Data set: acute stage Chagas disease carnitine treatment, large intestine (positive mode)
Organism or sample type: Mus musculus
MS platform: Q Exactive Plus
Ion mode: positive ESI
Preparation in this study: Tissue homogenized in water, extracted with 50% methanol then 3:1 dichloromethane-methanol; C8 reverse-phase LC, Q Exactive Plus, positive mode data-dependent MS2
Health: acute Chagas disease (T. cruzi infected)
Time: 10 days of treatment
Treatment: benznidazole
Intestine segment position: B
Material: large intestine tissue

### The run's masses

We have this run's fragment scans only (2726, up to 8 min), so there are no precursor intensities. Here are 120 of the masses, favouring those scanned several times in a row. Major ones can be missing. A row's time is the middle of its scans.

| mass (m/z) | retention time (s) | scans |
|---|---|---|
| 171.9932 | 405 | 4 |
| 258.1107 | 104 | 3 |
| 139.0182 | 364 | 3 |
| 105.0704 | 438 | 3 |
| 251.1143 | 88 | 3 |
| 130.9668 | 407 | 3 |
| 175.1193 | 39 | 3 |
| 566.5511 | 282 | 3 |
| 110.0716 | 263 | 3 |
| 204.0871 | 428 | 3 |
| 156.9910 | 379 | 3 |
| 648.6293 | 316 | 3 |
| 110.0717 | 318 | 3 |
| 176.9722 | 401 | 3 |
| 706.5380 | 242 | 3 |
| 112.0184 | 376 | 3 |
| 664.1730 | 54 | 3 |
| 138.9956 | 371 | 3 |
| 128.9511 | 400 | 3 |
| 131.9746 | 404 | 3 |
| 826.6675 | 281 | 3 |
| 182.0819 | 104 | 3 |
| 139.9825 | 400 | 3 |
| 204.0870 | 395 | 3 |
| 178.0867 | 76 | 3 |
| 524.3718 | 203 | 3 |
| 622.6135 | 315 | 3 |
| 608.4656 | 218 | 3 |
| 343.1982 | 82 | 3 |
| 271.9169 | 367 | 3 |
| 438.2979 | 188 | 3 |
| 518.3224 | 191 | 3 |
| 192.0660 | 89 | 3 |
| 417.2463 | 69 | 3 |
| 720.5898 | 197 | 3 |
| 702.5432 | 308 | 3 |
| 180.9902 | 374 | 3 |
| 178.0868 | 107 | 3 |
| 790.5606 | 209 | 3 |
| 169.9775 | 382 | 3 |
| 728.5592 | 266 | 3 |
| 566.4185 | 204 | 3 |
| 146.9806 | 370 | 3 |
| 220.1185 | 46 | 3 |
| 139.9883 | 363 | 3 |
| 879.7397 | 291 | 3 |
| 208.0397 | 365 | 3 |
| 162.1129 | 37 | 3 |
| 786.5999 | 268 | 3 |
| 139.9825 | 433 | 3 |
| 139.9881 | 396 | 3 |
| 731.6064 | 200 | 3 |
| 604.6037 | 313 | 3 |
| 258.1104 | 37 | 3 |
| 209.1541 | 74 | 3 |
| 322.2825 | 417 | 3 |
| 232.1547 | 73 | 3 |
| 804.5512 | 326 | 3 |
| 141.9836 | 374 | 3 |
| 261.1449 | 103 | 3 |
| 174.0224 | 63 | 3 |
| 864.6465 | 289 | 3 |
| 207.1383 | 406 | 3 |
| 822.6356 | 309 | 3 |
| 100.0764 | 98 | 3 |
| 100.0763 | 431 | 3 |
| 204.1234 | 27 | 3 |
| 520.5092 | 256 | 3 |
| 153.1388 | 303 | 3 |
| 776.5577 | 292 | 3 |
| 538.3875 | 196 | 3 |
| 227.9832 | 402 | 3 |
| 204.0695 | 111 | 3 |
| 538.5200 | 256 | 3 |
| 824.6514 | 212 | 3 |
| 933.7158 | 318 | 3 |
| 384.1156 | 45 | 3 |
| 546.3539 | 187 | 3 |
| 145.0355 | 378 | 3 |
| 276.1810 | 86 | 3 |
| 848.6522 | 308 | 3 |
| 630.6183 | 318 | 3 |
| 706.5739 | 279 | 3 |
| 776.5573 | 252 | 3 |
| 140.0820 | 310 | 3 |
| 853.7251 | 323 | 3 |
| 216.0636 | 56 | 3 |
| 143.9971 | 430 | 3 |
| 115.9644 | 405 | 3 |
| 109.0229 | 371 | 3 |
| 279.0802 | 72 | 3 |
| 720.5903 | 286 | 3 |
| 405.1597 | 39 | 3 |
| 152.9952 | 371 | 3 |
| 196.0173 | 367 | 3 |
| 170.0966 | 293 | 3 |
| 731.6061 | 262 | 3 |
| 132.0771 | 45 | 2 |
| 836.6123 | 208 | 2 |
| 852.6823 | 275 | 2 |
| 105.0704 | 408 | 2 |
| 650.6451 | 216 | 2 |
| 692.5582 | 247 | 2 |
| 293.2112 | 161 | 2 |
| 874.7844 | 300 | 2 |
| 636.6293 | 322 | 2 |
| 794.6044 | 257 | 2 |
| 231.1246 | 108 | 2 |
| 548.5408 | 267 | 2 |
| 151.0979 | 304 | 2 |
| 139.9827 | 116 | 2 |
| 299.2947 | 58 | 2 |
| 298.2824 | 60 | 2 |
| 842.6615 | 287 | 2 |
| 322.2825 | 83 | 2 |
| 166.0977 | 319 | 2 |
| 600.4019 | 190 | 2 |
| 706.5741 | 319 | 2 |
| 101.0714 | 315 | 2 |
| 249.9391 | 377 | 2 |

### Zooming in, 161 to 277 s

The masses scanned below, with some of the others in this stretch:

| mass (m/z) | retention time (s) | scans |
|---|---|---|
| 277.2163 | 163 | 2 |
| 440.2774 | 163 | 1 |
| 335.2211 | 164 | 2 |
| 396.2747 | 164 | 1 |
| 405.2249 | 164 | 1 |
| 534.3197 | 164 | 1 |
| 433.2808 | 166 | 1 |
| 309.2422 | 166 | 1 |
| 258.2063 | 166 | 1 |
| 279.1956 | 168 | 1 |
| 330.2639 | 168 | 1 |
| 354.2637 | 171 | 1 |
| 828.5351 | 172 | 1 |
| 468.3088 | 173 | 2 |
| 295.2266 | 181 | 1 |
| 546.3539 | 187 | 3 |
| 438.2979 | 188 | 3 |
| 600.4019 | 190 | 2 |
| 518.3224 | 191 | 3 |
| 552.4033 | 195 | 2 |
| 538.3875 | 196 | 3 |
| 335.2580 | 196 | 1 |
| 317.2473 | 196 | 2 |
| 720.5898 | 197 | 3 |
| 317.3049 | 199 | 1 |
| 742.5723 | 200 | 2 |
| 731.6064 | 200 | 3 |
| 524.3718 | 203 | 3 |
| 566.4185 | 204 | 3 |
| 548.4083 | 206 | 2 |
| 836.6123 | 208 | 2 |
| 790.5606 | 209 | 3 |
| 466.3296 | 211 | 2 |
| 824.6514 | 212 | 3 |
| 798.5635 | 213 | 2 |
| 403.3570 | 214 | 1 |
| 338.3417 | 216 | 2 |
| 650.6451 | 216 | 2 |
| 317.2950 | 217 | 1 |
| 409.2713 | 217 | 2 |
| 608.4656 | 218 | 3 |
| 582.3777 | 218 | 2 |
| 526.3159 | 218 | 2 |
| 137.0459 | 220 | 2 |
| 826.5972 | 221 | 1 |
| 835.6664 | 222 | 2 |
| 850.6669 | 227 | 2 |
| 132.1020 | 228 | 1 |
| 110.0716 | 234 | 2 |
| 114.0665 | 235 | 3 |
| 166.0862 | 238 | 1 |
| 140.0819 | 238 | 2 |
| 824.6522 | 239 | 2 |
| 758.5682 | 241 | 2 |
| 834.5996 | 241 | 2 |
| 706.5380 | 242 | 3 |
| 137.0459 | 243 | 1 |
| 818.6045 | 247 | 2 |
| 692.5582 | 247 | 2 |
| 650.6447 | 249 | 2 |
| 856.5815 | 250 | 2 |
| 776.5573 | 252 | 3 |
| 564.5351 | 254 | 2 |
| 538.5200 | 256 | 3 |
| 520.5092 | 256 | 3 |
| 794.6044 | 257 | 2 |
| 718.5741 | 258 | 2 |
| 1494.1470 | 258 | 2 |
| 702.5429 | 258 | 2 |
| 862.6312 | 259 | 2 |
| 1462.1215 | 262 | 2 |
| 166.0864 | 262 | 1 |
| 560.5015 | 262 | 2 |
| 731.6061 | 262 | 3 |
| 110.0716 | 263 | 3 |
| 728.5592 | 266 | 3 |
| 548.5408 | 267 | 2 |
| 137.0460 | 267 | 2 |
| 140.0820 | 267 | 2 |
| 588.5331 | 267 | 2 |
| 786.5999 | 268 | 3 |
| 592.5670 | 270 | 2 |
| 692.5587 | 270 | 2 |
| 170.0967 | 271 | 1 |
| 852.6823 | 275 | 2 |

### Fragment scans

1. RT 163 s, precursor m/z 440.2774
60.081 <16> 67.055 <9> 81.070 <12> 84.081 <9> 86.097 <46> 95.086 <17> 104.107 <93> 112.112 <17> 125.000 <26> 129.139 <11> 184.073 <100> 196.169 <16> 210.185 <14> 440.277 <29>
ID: [M+H]+ of LPC 12:0, C20H42NO7P (rule-based lipid annotation). Branching and the place of the chain on the backbone are not determined.
Annotated peaks:
m/z 60.081 C3H10N+
m/z 67.055 C5H7+
m/z 81.070 C6H9+
m/z 84.081 C5H10N+
m/z 86.097 C5H12N+
m/z 95.086 C7H11+
m/z 104.107 C5H14NO+
m/z 112.112 C7H14N+
m/z 125.000 C2H6O4P+
m/z 184.073 C5H15NO4P+
m/z 196.169 C12H22NO+
m/z 210.185 C13H24NO+
m/z 440.277 precursor

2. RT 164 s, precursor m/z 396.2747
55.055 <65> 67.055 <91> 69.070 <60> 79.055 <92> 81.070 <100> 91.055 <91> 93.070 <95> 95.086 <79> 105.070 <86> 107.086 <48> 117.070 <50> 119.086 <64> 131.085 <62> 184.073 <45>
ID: Precursor ion composition C22H38NO5+; no structure assigned.
Annotated peaks:
m/z 55.055 C4H7+
m/z 67.055 C5H7+
m/z 69.070 C5H9+
m/z 79.055 C6H7+
m/z 81.070 C6H9+
m/z 91.055 C7H7+
m/z 93.070 C7H9+
m/z 95.086 C7H11+
m/z 105.070 C8H9+
m/z 107.086 C8H11+
m/z 117.070 C9H9+
m/z 119.086 C9H11+
m/z 131.085 C10H11+

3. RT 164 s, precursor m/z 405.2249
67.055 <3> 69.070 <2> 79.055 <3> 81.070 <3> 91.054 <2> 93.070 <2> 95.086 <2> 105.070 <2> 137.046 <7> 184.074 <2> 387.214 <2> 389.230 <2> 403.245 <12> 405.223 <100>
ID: Small ions: 105.070 C8H9+, 95.086 C7H11+, 93.070 C7H9+, 91.054 C7H7+, 81.070 C6H9+, 79.055 C6H7+, 69.070 C5H9+, 67.055 C5H7+.

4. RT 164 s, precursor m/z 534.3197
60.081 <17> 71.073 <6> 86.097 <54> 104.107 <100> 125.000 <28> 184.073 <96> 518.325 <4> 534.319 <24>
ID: Probably PC 18:2, C26H48NO8P, as [M+H]+.
Annotated peaks:
m/z 60.081 C3H10N+
m/z 86.097 C5H12N+
m/z 104.107 C5H14NO+
m/z 125.000 C2H6O4P+
m/z 184.073 C5H15NO4P+
m/z 534.319 precursor

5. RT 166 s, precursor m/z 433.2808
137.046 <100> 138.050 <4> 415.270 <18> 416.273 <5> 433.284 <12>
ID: Tentative composition C23H37N4O4+.
Annotated peaks:
m/z 137.046 C5H5N4O+
m/z 415.270 C23H35N4O3+ (loss of H2O)
m/z 433.284 precursor

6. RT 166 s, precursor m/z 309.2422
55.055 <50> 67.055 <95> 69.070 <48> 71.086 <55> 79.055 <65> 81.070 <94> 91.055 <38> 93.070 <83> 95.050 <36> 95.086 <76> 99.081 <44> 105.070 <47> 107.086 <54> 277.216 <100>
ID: Ion formula C19H33O3+; adduct and structure open. Likely class: Fatty Acyls. Possibly formed in the source.
Annotated peaks:
m/z 55.055 C4H7+
m/z 67.055 C5H7+
m/z 69.070 C5H9+
m/z 71.086 C5H11+
m/z 79.055 C6H7+
m/z 81.070 C6H9+
m/z 91.055 C7H7+
m/z 93.070 C7H9+
m/z 95.050 C6H7O+
m/z 95.086 C7H11+
m/z 99.081 C6H11O+
m/z 105.070 C8H9+
m/z 107.086 C8H11+
m/z 277.216 C18H29O2+ (loss of CH4O)

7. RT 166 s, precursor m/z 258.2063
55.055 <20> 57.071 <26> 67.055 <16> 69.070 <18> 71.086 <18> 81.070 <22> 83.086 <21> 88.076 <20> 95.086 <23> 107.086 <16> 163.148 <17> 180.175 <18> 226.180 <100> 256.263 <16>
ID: Ion formula C14H28NO3+; adduct and structure open.
Possible structures for C14H27NO3 [M+H]+ (probability):
N-Lauroylglycine, CCCCCCCCCCCC(=O)NCC(=O)O 8%
14-amino-14-oxotetradecanoic acid, NC(=O)CCCCCCCCCCCCC(=O)O (in silico) 4%
none of these 88%
Annotated peaks:
m/z 55.055 C4H7+
m/z 57.071 C4H9+
m/z 67.055 C5H7+
m/z 69.070 C5H9+
m/z 71.086 C5H11+
m/z 81.070 C6H9+
m/z 83.086 C6H11+
m/z 88.076 C4H10NO+
m/z 95.086 C7H11+
m/z 107.086 C8H11+
m/z 163.148 C12H19+
m/z 180.175 C12H22N+ (loss of C2H6O3)
m/z 226.180 C13H24NO2+ (loss of CH4O)

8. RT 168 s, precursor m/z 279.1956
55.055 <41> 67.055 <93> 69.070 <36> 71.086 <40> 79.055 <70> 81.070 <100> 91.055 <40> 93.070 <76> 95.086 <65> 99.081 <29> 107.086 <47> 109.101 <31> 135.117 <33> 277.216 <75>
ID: Ion formula C17H27O3+; adduct and structure open.
Annotated peaks:
m/z 55.055 C4H7+
m/z 67.055 C5H7+
m/z 69.070 C5H9+
m/z 71.086 C5H11+
m/z 79.055 C6H7+
m/z 81.070 C6H9+
m/z 91.055 C7H7+
m/z 93.070 C7H9+
m/z 95.086 C7H11+
m/z 99.081 C6H11O+
m/z 107.086 C8H11+
m/z 109.101 C8H13+
m/z 135.117 C10H15+

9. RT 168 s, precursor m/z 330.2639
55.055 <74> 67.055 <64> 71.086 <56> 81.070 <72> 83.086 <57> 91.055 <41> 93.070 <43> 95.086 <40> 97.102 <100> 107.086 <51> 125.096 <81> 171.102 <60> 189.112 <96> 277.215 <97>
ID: Likely formula C18H32O4 ([M+NH4]+, ion C18H36NO4+).
Annotated peaks:
m/z 55.055 C4H7+
m/z 67.055 C5H7+
m/z 71.086 C5H11+
m/z 81.070 C6H9+
m/z 83.086 C6H11+
m/z 91.055 C7H7+
m/z 93.070 C7H9+
m/z 95.086 C7H11+
m/z 97.102 C7H13+
m/z 107.086 C8H11+
m/z 125.096 C8H13O+
m/z 171.102 C9H15O3+
m/z 189.112 C9H17O4+

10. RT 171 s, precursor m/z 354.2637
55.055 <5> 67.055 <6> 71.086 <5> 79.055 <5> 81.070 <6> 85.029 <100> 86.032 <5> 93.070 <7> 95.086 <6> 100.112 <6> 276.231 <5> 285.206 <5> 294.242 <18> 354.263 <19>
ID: A weak lead: CAR 13:2, C20H35NO4, [M+H]+.
Annotated peaks:
m/z 55.055 C4H7+
m/z 67.055 C5H7+
m/z 71.086 C5H11+
m/z 79.055 C6H7+
m/z 81.070 C6H9+
m/z 85.029 C4H5O2+
m/z 93.070 C7H9+
m/z 95.086 C7H11+
m/z 100.112 C6H14N+
m/z 285.206 C16H29O4+ (loss of C4H7N)
m/z 294.242 C18H32NO2+ (loss of C2H4O2)
m/z 354.263 precursor

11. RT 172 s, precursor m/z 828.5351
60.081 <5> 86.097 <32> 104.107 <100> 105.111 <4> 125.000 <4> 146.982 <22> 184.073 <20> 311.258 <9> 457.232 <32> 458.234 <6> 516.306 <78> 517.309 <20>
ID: Small ions: 104.107 C5H14NO+, 86.097 C5H12N+, 60.081 C3H10N+. Often a marker: 104.107 (choline); isomers are possible.

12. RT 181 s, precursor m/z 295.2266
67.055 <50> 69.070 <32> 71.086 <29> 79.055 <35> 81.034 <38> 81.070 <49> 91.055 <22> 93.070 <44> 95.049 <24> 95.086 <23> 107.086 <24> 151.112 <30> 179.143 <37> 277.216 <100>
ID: A weak lead: FA 18:3;O, C18H30O3, [M+H]+.
Annotated peaks:
m/z 67.055 C5H7+
m/z 69.070 C5H9+
m/z 71.086 C5H11+
m/z 79.055 C6H7+
m/z 81.034 C5H5O+
m/z 81.070 C6H9+
m/z 91.055 C7H7+
m/z 93.070 C7H9+
m/z 95.049 C6H7O+
m/z 95.086 C7H11+
m/z 107.086 C8H11+
m/z 151.112 C10H15O+
m/z 179.143 C12H19O+
m/z 277.216 C18H29O2+ (loss of H2O)

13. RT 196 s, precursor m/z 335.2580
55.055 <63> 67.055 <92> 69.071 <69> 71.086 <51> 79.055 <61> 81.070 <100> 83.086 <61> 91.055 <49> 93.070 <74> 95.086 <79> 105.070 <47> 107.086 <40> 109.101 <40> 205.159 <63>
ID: A weak lead: MG 18:3, C21H36O4, [M+H-H2O]+.
Annotated peaks:
m/z 55.055 C4H7+
m/z 67.055 C5H7+
m/z 69.071 C5H9+
m/z 71.086 C5H11+
m/z 79.055 C6H7+
m/z 81.070 C6H9+
m/z 83.086 C6H11+
m/z 91.055 C7H7+
m/z 93.070 C7H9+
m/z 95.086 C7H11+
m/z 105.070 C8H9+
m/z 107.086 C8H11+
m/z 109.101 C8H13+
m/z 205.159 C14H21O+

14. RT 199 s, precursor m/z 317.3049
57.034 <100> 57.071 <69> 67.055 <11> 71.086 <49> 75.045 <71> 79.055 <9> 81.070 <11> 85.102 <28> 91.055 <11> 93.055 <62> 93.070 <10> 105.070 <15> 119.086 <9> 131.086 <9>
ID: Probably MG O-16:0, C19H40O3, as [M+H]+.
Annotated peaks:
m/z 57.034 C3H5O+
m/z 57.071 C4H9+
m/z 67.055 C5H7+
m/z 71.086 C5H11+
m/z 75.045 C3H7O2+
m/z 79.055 C6H7+
m/z 81.070 C6H9+
m/z 85.102 C6H13+
m/z 93.055 C3H9O3+
m/z 93.070 C7H9+

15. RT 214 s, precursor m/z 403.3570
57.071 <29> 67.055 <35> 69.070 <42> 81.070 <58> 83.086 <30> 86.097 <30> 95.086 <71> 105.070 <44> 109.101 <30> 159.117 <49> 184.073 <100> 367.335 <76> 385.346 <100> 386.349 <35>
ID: Mass differences fit H2O to 385.346, 2 H2O to 367.335. Small ions: 159.117 C12H15+, 109.101 C8H13+, 105.070 C8H9+, 95.086 C7H11+, 86.097 C5H12N+, 83.086 C6H11+, 81.070 C6H9+, 69.070 C5H9+, 67.055 C5H7+, 57.071 C4H9+.

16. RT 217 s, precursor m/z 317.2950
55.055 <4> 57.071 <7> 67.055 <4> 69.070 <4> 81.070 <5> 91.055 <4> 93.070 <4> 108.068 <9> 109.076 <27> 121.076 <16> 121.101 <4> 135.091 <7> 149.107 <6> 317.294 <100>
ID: Tentative composition C21H37N2+.
Possible structures for C21H36N2 [M+H]+ (probability):
Irehdiamine A, CC(N)C1CCC2C3CC=C4CC(N)CCC4(C)C3CCC12C 15%
none of these 85%
Annotated peaks:
m/z 55.055 C4H7+
m/z 57.071 C4H9+
m/z 67.055 C5H7+
m/z 69.070 C5H9+
m/z 81.070 C6H9+
m/z 91.055 C7H7+
m/z 93.070 C7H9+
m/z 108.068 C6H8N2+•
m/z 109.076 C6H9N2+
m/z 121.076 C7H9N2+
m/z 121.101 C9H13+
m/z 135.091 C8H11N2+
m/z 149.107 C9H13N2+
m/z 317.294 precursor

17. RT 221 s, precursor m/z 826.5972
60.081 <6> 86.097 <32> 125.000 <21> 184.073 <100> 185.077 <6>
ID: Likely formula C46H84NO9P ([M+H]+, ion C46H85NO9P+). Likely class: Glycerophospholipids.
Annotated peaks:
m/z 60.081 C3H10N+
m/z 86.097 C5H12N+
m/z 125.000 C2H6O4P+
m/z 184.073 C5H15NO4P+

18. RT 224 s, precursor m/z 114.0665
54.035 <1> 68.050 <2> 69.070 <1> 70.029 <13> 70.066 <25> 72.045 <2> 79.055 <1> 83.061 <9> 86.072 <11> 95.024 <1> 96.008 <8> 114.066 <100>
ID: Likely formula C4H7N3O ([M+H]+, ion C4H8N3O+).

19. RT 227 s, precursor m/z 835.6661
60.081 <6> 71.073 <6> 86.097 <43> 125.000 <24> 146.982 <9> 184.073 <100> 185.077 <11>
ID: Tentative composition C47H93N2NaO6P+.
Annotated peaks:
m/z 60.081 C3H10N+
m/z 86.097 C5H12N+
m/z 146.982 C2H5NaO4P+

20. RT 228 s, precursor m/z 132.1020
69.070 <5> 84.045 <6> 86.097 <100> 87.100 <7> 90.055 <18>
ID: [M+H]+ of C6H13NO2; a weak lead is Leucine, CC(C)CC(N)C(=O)O or something close to it. Likely class: Carboxylic acids and derivatives.
Annotated peaks:
m/z 69.070 C5H9+ (loss of CH5NO2)
m/z 84.045 C4H6NO+
m/z 86.097 C5H12N+ (loss of CH2O2)
m/z 90.055 C3H8NO2+ (loss of C3H6)

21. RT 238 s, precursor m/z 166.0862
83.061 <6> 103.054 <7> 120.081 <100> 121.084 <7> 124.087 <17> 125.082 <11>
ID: Likely Phenylalanine, NC(Cc1ccccc1)C(=O)O (C9H11NO2, [M+H]+). Likely class: Carboxylic acids and derivatives.
Possible structures for C9H11NO2 [M+H]+ (probability):
Phenylalanine, NC(Cc1ccccc1)C(=O)O 89%
none of these 11%
Annotated peaks:
m/z 103.054 C8H7+ (loss of CH5NO2)
m/z 120.081 C8H10N+ phenylalanine immonium

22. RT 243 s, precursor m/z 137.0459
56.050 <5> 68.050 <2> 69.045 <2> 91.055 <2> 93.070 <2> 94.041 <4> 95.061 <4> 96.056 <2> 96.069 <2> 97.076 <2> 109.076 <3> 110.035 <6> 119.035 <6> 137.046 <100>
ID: Likely formula C5H4N4O ([M+H]+, ion C5H5N4O+).

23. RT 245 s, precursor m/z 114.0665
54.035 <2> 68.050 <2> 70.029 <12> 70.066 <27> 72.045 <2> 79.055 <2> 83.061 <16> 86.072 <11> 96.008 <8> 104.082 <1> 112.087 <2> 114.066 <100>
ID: Ion formula C4H8N3O+; adduct and structure open.

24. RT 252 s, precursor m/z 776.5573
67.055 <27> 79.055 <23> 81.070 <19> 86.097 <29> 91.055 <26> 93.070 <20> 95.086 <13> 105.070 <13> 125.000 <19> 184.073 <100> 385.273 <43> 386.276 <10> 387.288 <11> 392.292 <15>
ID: Tentative composition C45H79NO7P+. Likely class: Glycerophospholipids.
Annotated peaks:
m/z 67.055 C5H7+
m/z 79.055 C6H7+
m/z 81.070 C6H9+
m/z 86.097 C5H12N+
m/z 91.055 C7H7+
m/z 93.070 C7H9+
m/z 95.086 C7H11+
m/z 105.070 C8H9+
m/z 125.000 C2H6O4P+
m/z 184.073 C5H15NO4P+
m/z 392.292 C20H43NO4P+

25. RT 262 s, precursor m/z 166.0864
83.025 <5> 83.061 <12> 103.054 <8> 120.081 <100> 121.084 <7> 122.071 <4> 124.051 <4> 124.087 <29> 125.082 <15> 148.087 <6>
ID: Likely Phenylalanine, NC(Cc1ccccc1)C(=O)O (C9H11NO2, [M+H]+). Likely class: Carboxylic acids and derivatives.
Possible structures for C9H11NO2 [M+H]+ (probability):
Phenylalanine, NC(Cc1ccccc1)C(=O)O 88%
none of these 12%
Annotated peaks:
m/z 103.054 C8H7+ (loss of CH5NO2)
m/z 120.081 C8H10N+ phenylalanine immonium

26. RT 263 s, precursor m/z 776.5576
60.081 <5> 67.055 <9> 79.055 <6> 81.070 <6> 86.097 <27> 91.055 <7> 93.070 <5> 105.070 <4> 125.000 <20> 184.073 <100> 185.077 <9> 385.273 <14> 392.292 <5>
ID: Tentative composition C45H79NO7P+. Likely class: Glycerophospholipids.
Annotated peaks:
m/z 60.081 C3H10N+
m/z 67.055 C5H7+
m/z 79.055 C6H7+
m/z 81.070 C6H9+
m/z 86.097 C5H12N+
m/z 91.055 C7H7+
m/z 93.070 C7H9+
m/z 105.070 C8H9+
m/z 125.000 C2H6O4P+
m/z 184.073 C5H15NO4P+
m/z 392.292 C20H43NO4P+

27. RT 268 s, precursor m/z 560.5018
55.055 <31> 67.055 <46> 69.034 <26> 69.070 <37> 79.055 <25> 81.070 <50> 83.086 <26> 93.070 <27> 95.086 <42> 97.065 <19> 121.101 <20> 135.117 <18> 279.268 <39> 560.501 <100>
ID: Likely formula C34H67NO3 ([M+Na]+, ion C34H67NNaO3+).
Annotated peaks:
m/z 55.055 C4H7+
m/z 67.055 C5H7+
m/z 69.034 C4H5O+
m/z 69.070 C5H9+
m/z 79.055 C6H7+
m/z 81.070 C6H9+
m/z 83.086 C6H11+
m/z 93.070 C7H9+
m/z 95.086 C7H11+
m/z 97.065 C6H9O+
m/z 121.101 C9H13+
m/z 135.117 C10H15+
m/z 279.268 C19H35O+
m/z 560.501 precursor

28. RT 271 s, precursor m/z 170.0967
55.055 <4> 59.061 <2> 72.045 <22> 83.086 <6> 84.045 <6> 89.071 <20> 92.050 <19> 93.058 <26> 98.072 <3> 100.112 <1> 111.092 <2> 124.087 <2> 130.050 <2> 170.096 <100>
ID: Ion formula C12H12N+; adduct and structure open.

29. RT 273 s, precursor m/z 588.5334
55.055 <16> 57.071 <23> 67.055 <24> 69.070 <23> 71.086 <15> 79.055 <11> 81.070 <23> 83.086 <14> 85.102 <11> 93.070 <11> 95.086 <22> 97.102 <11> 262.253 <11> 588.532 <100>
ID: Likely formula C36H71NO3 ([M+Na]+, ion C36H71NNaO3+).
Annotated peaks:
m/z 55.055 C4H7+
m/z 57.071 C4H9+
m/z 67.055 C5H7+
m/z 69.070 C5H9+
m/z 71.086 C5H11+
m/z 79.055 C6H7+
m/z 81.070 C6H9+
m/z 83.086 C6H11+
m/z 85.102 C6H13+
m/z 93.070 C7H9+
m/z 95.086 C7H11+
m/z 97.102 C7H13+
m/z 262.253 C18H32N+
m/z 588.532 precursor

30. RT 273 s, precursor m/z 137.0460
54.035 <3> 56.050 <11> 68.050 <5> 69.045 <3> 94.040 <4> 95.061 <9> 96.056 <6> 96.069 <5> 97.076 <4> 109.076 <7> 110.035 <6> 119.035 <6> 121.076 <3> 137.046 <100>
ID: Likely formula C5H4N4O ([M+H]+, ion C5H5N4O+).

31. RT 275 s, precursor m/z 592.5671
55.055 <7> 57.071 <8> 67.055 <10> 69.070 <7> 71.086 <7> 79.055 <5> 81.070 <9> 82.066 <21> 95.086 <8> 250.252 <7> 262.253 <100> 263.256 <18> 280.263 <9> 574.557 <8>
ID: A weak lead: Cer 38:2;O2, C38H73NO3, [M+H]+.
Annotated peaks:
m/z 55.055 C4H7+
m/z 57.071 C4H9+
m/z 67.055 C5H7+
m/z 69.070 C5H9+
m/z 71.086 C5H11+
m/z 79.055 C6H7+
m/z 81.070 C6H9+
m/z 82.066 C5H8N+
m/z 95.086 C7H11+
m/z 262.253 C18H32N+
m/z 574.557 C38H72NO2+ (loss of H2O)

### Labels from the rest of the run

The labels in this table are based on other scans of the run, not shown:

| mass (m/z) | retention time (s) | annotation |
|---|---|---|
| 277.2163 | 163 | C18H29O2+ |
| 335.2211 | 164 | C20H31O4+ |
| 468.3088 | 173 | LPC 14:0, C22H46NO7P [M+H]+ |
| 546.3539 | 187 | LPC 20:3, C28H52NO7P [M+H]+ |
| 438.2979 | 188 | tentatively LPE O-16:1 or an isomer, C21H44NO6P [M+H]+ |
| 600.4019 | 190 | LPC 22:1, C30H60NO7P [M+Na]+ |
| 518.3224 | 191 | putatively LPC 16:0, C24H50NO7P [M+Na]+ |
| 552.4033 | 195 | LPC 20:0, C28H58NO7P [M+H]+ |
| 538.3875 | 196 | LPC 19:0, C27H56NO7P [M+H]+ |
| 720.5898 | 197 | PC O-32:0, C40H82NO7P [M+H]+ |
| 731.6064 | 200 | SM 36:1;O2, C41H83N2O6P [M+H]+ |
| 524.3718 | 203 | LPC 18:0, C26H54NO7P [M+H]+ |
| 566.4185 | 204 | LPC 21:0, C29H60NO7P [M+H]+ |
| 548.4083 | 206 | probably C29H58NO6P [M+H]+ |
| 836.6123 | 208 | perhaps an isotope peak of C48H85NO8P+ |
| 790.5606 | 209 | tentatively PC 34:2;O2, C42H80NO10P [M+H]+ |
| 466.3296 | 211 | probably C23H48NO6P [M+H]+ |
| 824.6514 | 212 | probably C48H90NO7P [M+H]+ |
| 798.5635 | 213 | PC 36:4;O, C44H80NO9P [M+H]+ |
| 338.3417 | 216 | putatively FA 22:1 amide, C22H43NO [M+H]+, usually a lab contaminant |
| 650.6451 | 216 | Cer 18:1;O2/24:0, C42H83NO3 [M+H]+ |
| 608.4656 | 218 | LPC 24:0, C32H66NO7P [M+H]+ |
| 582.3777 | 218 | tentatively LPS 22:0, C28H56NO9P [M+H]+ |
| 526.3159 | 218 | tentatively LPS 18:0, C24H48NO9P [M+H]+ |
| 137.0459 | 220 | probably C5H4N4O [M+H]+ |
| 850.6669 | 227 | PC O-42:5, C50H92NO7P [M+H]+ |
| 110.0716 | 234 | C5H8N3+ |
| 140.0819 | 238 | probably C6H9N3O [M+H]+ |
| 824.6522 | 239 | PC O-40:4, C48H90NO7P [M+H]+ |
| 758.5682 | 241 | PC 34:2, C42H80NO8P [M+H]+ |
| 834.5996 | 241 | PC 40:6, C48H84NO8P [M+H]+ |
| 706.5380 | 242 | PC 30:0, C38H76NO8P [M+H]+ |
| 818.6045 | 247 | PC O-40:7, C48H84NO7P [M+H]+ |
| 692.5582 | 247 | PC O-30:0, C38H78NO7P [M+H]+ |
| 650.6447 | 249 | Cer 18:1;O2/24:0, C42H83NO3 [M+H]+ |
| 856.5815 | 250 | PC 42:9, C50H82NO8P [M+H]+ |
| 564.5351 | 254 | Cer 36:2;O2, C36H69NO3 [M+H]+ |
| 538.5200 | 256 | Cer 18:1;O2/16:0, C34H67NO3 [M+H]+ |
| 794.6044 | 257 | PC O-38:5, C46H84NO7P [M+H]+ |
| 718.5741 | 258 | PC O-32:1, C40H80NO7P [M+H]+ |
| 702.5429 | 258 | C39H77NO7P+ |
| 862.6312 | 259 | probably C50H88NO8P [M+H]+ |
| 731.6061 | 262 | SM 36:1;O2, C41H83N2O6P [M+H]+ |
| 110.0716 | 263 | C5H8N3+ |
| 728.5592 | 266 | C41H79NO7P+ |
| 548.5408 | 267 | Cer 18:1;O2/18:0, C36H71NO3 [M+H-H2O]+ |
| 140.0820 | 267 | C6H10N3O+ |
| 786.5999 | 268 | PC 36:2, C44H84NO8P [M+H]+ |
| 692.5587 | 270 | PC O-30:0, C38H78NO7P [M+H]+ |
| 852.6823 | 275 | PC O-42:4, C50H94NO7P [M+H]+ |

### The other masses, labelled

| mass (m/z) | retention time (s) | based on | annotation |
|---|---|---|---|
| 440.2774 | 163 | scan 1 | LPC 12:0, C20H42NO7P [M+H]+ |
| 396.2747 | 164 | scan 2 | C22H38NO5+ |
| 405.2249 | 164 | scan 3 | unknown |
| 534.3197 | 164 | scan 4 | likely PC 18:2, C26H48NO8P [M+H]+ |
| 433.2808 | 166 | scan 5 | tentatively C23H37N4O4+ |
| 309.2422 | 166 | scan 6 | C19H33O3+ |
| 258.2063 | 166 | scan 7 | C14H28NO3+ |
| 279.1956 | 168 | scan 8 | C17H27O3+ |
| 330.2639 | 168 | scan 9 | probably C18H32O4 [M+NH4]+ |
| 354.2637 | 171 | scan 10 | tentatively CAR 13:2, C20H35NO4 [M+H]+ |
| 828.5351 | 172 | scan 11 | unknown |
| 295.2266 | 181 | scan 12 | tentatively FA 18:3;O, C18H30O3 [M+H]+ |
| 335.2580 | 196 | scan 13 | tentatively MG 18:3, C21H36O4 [M+H-H2O]+ |
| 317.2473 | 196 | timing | probably [M+H-2H2O]+ of the molecule that gives 335.2580 (tentatively MG 18:3) |
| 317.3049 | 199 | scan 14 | likely MG O-16:0, C19H40O3 [M+H]+ |
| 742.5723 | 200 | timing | probably [M+Na]+ of the molecule that gives 720.5898 (PC O-32:0) |
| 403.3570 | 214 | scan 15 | unknown |
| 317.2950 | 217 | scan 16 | tentatively C21H37N2+ |
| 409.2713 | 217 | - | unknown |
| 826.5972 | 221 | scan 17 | probably C46H84NO9P [M+H]+ |
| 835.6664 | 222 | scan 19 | tentatively C47H93N2NaO6P+ |
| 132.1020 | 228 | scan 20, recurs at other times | tentatively Leucine or an isomer, C6H13NO2 [M+H]+ (perhaps background, or a peak's tail) |
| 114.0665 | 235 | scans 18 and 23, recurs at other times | probably C4H7N3O [M+H]+ (perhaps background, or a peak's tail) |
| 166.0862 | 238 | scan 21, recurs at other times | likely Phenylalanine, C9H11NO2 [M+H]+ (perhaps background, or a peak's tail) |
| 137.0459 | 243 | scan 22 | probably C5H4N4O [M+H]+ |
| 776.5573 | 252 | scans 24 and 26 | tentatively C45H79NO7P+ |
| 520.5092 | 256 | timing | probably [M+H-H2O]+ of the molecule that gives 538.5200 (Cer 18:1;O2/16:0) |
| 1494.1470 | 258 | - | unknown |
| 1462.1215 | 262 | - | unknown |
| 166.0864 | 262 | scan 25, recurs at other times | likely Phenylalanine, C9H11NO2 [M+H]+ (perhaps background, or a peak's tail) |
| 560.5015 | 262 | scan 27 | probably C34H67NO3 [M+Na]+ |
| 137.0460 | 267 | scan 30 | probably C5H4N4O [M+H]+ |
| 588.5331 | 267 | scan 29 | probably C36H71NO3 [M+Na]+ |
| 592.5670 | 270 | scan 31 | tentatively Cer 38:2;O2, C38H73NO3 [M+H]+ |
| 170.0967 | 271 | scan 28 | probably C12H12N+ |

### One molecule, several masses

- At 196 s, 2 masses probably come from one molecule, tentatively MG 18:3 (C21H36O4): 335.2580 [M+H-H2O]+ and 317.2473 [M+H-2H2O]+.
- At 197 s, 2 masses probably come from one molecule, PC O-32:0 (C40H82NO7P): 720.5898 [M+H]+ and 742.5723 [M+Na]+.
- At 256 s, 2 masses probably come from one molecule, Cer 18:1;O2/16:0 (C34H67NO3): 538.5200 [M+H]+ and 520.5092 [M+H-H2O]+.